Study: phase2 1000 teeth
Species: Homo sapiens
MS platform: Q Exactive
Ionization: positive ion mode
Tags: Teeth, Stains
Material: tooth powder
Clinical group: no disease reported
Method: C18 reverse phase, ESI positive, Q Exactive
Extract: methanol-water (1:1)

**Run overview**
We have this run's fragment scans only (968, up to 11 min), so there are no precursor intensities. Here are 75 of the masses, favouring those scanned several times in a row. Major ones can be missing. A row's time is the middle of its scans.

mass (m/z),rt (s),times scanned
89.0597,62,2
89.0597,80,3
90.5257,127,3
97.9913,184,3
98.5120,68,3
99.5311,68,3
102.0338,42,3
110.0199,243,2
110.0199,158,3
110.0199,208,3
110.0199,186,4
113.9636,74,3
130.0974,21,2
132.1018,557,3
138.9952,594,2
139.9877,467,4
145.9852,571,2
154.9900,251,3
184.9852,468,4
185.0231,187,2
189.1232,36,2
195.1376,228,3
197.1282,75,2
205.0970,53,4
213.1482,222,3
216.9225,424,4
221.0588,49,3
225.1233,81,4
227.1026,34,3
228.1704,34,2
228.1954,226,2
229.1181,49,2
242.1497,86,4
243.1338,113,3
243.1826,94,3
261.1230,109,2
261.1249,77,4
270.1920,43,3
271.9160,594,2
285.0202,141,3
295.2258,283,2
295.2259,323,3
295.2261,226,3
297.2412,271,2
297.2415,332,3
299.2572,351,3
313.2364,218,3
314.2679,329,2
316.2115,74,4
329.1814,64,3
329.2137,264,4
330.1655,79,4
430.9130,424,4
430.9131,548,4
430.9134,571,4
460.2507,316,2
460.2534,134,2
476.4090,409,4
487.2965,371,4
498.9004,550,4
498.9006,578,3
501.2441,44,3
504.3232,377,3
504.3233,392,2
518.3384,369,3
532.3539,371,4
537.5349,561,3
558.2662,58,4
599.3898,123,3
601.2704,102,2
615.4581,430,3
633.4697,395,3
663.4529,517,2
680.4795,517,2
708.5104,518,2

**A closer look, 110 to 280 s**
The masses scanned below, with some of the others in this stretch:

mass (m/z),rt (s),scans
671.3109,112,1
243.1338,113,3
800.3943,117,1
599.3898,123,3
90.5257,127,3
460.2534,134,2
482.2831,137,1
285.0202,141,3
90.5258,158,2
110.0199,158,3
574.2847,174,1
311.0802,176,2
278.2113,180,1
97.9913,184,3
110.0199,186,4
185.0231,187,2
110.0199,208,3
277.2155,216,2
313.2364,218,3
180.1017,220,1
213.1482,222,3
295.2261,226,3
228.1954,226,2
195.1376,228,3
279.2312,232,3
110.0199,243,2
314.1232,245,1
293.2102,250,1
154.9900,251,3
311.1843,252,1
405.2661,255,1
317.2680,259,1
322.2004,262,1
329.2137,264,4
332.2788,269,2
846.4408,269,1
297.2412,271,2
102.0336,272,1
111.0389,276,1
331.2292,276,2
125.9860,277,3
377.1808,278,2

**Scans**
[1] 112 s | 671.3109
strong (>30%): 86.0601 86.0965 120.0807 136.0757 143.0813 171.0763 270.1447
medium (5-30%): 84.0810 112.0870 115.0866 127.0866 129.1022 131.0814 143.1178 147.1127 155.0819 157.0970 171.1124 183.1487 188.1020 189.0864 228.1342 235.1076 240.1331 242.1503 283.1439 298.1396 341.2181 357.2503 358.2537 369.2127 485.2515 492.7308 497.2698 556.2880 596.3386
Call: Ion C31H43N8O9+, likely [M+H]+ of C31H42N8O9; structure open. Confidence 0.84.
Peak assignments: m/z 84.0810 C5H10N+; m/z 86.0601 C4H8NO+; m/z 86.0965 C5H12N+; m/z 112.0870 C5H10N3+; m/z 115.0866 C5H11N2O+; m/z 120.0807 C8H10N+; m/z 127.0866 C6H11N2O+; m/z 129.1022 C6H13N2O+; m/z 131.0814 C5H11N2O2+; m/z 136.0757 C8H10NO+; m/z 143.0813 C6H11N2O2+; m/z 143.1178 C7H15N2O+; m/z 147.1127 C6H15N2O2+; m/z 155.0819 C7H11N2O2+; m/z 157.0970 C7H13N2O2+; m/z 171.0763 C7H11N2O3+; m/z 171.1124 C8H15N2O2+; m/z 183.1487 C10H19N2O+; m/z 188.1020 C7H14N3O3+; m/z 189.0864 C7H13N2O4+; m/z 228.1342 C10H18N3O3+; m/z 235.1076 C12H15N2O3+; m/z 240.1331 C9H16N6O2+•; m/z 242.1503 C11H20N3O3+; m/z 270.1447 C12H20N3O4+; m/z 283.1439 C17H19N2O2+; m/z 298.1396 C13H20N3O5+; m/z 358.2537 C26H32N+; m/z 497.2698 C22H37N6O7+; m/z 556.2880 C27H38N7O6+
Chance of each structure for C31H42N8O9 [M+H]+: CC(NC(=O)C(CCCNC(=N)N)NC(=O)C(Cc1ccc(O)cc1)NC(=O)C(Cc1ccccc1)NC(=O)C(N)CC(=O)O)C(=O)O (in silico), p=0.15; other, p=0.85

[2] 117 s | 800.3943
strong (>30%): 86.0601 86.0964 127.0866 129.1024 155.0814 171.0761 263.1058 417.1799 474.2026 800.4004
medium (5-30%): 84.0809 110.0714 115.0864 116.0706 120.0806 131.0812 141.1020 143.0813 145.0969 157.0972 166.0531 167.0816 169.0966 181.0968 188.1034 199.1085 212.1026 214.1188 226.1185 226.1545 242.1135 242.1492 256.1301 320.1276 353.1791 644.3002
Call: Fragments with one fitting formula: 171.0761 C7H11N2O3+, 167.0816 C8H11N2O2+, 157.0972 C7H13N2O2+, 155.0814 C7H11N2O2+, 145.0969 C6H13N2O2+, 143.0813 C6H11N2O2+, 141.1020 C7H13N2O+, 131.0812 C5H11N2O2+, 129.1024 C6H13N2O+, 127.0866 C6H11N2O+, 120.0806 C8H10N+, 116.0706 C5H10NO2+, 115.0864 C5H11N2O+, 110.0714 C5H8N3+, 86.0964 C5H12N+, 86.0601 C4H8NO+, 84.0809 C5H10N+. Often a marker: 120.0806 (phenylalanine immonium), 86.0964 (leucine or isoleucine immonium); isomers are possible.

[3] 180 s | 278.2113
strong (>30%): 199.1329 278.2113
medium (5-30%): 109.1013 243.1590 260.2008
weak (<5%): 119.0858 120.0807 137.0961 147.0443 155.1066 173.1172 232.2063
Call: Tentative composition C17H28NO2+.

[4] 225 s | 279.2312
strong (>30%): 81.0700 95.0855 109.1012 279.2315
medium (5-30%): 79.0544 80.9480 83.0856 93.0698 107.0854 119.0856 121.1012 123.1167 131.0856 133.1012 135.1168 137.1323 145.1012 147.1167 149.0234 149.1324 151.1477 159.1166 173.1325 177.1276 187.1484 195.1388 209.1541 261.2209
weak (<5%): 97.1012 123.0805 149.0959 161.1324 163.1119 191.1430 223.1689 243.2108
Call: Probably FA 18:3, C18H30O2, as [M+H]+. Confidence 0.83.
Peak assignments: m/z 79.0544 C6H7+; m/z 81.0700 C6H9+; m/z 83.0856 C6H11+; m/z 93.0698 C7H9+; m/z 95.0855 C7H11+; m/z 107.0854 C8H11+; m/z 109.1012 C8H13+; m/z 119.0856 C9H11+; m/z 121.1012 C9H13+; m/z 123.1167 C9H15+; m/z 131.0856 C10H11+; m/z 133.1012 C10H13+; m/z 135.1168 C10H15+; m/z 137.1323 C10H17+; m/z 145.1012 C11H13+; m/z 147.1167 C11H15+; m/z 149.0959 C10H13O+; m/z 149.1324 C11H17+; m/z 151.1477 C11H19+; m/z 163.1119 C11H15O+; m/z 177.1276 C12H17O+; m/z 191.1430 C13H19O+ (C5H12O lost); m/z 195.1388 C12H19O2+ (C6H12 lost); m/z 209.1541 C13H21O2+ (C5H10 lost); m/z 243.2108 C18H27+ (2 H2O lost); m/z 261.2209 C18H29O+ (H2O lost); m/z 279.2315 C18H31O2+ (precursor)

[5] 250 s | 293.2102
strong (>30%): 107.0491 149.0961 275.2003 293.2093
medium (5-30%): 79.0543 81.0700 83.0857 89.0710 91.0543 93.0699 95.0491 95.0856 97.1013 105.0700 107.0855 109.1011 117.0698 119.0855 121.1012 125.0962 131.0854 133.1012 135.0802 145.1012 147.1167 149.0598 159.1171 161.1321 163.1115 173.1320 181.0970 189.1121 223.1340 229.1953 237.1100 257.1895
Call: Ion formula C18H29O3+; adduct and structure open. Confidence 1.00.
Peak assignments: m/z 79.0543 C6H7+; m/z 81.0700 C6H9+; m/z 83.0857 C6H11+; m/z 91.0543 C7H7+; m/z 93.0699 C7H9+; m/z 95.0491 C6H7O+; m/z 95.0856 C7H11+; m/z 97.1013 C7H13+; m/z 105.0700 C8H9+; m/z 107.0491 C7H7O+; m/z 107.0855 C8H11+; m/z 109.1011 C8H13+; m/z 117.0698 C9H9+; m/z 119.0855 C9H11+; m/z 121.1012 C9H13+; m/z 125.0962 C8H13O+; m/z 131.0854 C10H11+; m/z 133.1012 C10H13+; m/z 135.0802 C9H11O+; m/z 145.1012 C11H13+; m/z 147.1167 C11H15+; m/z 149.0598 C9H9O2+; m/z 149.0961 C10H13O+; m/z 159.1171 C12H15+; m/z 161.1321 C12H17+; m/z 163.1115 C11H15O+; m/z 173.1320 C13H17+; m/z 229.1953 C17H25+ (CH2O2 + H2O lost); m/z 257.1895 C18H25O+ (2 H2O lost); m/z 275.2003 C18H27O2+ (H2O lost); m/z 293.2093 C18H29O3+ (precursor)

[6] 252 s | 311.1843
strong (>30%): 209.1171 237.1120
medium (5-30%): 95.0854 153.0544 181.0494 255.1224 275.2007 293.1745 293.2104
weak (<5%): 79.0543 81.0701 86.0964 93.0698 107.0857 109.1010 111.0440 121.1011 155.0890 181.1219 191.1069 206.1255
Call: Tentative composition C17H27O5+. Confidence 0.89.
Peak assignments: m/z 81.0701 C6H9+; m/z 93.0698 C7H9+; m/z 95.0854 C7H11+; m/z 153.0544 C8H9O3+; m/z 181.0494 C9H9O4+; m/z 209.1171 C12H17O3+; m/z 237.1120 C13H17O4+ (C4H10O lost); m/z 255.1224 C13H19O5+ (C4H8 lost); m/z 293.1745 C17H25O4+ (H2O lost)

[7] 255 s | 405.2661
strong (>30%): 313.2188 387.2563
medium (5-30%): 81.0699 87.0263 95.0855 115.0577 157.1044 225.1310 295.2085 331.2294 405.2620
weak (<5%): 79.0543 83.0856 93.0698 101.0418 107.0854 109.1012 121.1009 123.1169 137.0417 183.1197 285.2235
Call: Neutral losses: H2O to 387.2563. Formula candidates: C21H41O5S+ 0.80. If right, neutral C21H40O5S, [M+H]+. If C21H41O5S+: assigned product ions: 387.2563 C21H39O4S+, 331.2294 C18H35O3S+, 313.2188 C18H33O2S+, 295.2085 C18H31OS+, 157.1044 C9H17S+, 115.0577 C6H11S+, 109.1012 C8H13+, 95.0855 C7H11+, 87.0263 C4H7S+, 81.0699 C6H9+.

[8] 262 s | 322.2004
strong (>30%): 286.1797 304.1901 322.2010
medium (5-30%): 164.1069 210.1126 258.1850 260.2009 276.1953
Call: Ion C18H28NO4+, likely [M+H]+ of C18H27NO4; structure open. Confidence 0.99.
Peak assignments: m/z 164.1069 C10H14NO+; m/z 210.1126 C11H16NO3+; m/z 258.1850 C17H24NO+ (CH2O2 + H2O lost); m/z 260.2009 C17H26NO+ (CH2O3 lost); m/z 276.1953 C17H26NO2+ (CH2O2 lost); m/z 286.1797 C18H24NO2+ (2 H2O lost); m/z 304.1901 C18H26NO3+ (H2O lost); m/z 322.2010 C18H28NO4+ (precursor)

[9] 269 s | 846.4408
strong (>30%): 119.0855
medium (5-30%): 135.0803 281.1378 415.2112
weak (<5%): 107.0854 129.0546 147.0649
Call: Tentatively Dimethyldibenzylidene sorbitol, Cc1ccc(C2OC3COC(c4ccc(C)c(C)c4)OC3C(C(O)CO)O2)cc1C or a related isomer (C24H30O6, [2M+NH4]+). This ion alone may not settle the call. Confidence 0.51.
Peak assignments: m/z 107.0854 C8H11+; m/z 119.0855 C9H11+; m/z 135.0803 C9H11O+; m/z 281.1378 C15H21O5+; m/z 415.2112 C24H31O6+

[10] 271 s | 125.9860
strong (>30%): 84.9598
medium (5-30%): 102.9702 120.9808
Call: Likely calcium adduct ion: CaC3H4NO2+. Confidence 0.65.

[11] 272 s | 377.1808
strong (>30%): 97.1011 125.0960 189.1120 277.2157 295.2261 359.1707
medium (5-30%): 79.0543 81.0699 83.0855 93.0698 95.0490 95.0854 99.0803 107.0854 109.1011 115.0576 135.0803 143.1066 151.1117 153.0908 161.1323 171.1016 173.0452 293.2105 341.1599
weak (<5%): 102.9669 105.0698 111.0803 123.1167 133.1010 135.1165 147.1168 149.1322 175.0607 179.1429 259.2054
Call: Neutral losses: H2O to 359.1707. Fragments with one fitting formula: 171.1016 C9H15O3+, 161.1323 C12H17+, 151.1117 C10H15O+, 143.1066 C8H15O2+, 135.0803 C9H11O+, 125.0960 C8H13O+, 109.1011 C8H13+, 107.0854 C8H11+, 99.0803 C6H11O+, 97.1011 C7H13+, 95.0854 C7H11+, 95.0490 C6H7O+, 93.0698 C7H9+, 83.0855 C6H11+, 81.0699 C6H9+, 79.0543 C6H7+. Formula candidates: C18H33O4S2+ 0.09.

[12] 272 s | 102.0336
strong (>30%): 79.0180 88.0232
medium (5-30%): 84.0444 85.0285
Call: Unassigned.

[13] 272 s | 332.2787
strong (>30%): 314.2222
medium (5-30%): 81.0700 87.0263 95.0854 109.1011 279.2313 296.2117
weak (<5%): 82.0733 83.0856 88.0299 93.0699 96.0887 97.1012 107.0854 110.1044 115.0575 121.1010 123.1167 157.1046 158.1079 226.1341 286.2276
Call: Ion formula C18H38NO4+; adduct and structure open. A better scan would help confirm this. Some main peaks are unassigned, so the spectrum may be mixed.

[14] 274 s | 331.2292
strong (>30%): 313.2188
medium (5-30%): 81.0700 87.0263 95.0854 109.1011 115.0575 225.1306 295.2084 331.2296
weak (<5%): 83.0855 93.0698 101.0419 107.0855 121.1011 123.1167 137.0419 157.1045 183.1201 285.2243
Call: Ion C18H35O3S+, likely [M+H]+ of C18H34O3S; structure open. Confidence 0.81.
Peak assignments: m/z 81.0700 C6H9+; m/z 87.0263 C4H7S+; m/z 95.0854 C7H11+; m/z 109.1011 C8H13+; m/z 115.0575 C6H11S+; m/z 157.1045 C9H17S+; m/z 295.2084 C18H31OS+ (2 H2O lost); m/z 313.2188 C18H33O2S+ (H2O lost); m/z 331.2296 C18H35O3S+ (precursor)
Chance of each structure for C18H34O3S [M+H]+: O=C(O)CCCCCCCC1CCC(CCCCCCO)S1 (in silico), p=0.07; 8-[3-[(2R)-2-hydroxyoctyl]thiiran-2-yl]octanoic acid, CCCCCCC(O)CC1SC1CCCCCCCC(=O)O, p=0.04; other, p=0.89

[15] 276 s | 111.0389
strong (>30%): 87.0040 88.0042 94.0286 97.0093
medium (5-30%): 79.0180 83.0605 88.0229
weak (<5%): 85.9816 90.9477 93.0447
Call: No annotation.

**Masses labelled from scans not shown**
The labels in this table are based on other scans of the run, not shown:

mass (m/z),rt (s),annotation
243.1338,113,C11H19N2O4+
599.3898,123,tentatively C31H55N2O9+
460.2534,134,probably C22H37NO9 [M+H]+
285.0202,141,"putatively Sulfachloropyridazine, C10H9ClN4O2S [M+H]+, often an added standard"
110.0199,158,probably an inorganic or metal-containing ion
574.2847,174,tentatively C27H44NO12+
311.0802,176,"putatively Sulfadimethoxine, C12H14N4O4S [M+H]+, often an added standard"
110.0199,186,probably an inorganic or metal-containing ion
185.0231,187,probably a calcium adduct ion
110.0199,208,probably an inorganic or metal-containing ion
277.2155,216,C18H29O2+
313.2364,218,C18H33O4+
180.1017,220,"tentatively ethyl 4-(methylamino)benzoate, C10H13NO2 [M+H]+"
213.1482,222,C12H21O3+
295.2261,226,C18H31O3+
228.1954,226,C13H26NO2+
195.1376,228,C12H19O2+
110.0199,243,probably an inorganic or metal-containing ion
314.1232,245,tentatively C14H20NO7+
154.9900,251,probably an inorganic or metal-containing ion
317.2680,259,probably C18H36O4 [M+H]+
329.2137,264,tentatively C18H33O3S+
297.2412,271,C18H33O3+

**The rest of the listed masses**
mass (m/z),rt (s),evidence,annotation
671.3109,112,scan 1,probably C31H42N8O9 [M+H]+
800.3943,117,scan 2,unknown
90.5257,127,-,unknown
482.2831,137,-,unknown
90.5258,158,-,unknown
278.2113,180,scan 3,tentatively C17H28NO2+
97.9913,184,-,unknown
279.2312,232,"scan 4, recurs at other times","likely FA 18:3, C18H30O2 [M+H]+ (perhaps background, or a peak's tail)"
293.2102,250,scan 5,C18H29O3+
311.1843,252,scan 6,tentatively C17H27O5+
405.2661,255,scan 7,unknown
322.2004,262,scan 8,probably C18H27NO4 [M+H]+
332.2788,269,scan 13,probably C18H38NO4+ (the spectrum may be mixed)
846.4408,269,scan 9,"tentatively Dimethyldibenzylidene sorbitol or an isomer, C24H30O6 [2M+NH4]+"
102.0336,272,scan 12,unknown
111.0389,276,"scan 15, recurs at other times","unknown (perhaps background, or a peak's tail)"
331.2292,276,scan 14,probably C18H34O3S [M+H]+
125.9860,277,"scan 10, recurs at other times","probably a calcium adduct ion (perhaps background, or a peak's tail)"
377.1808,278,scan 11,unknown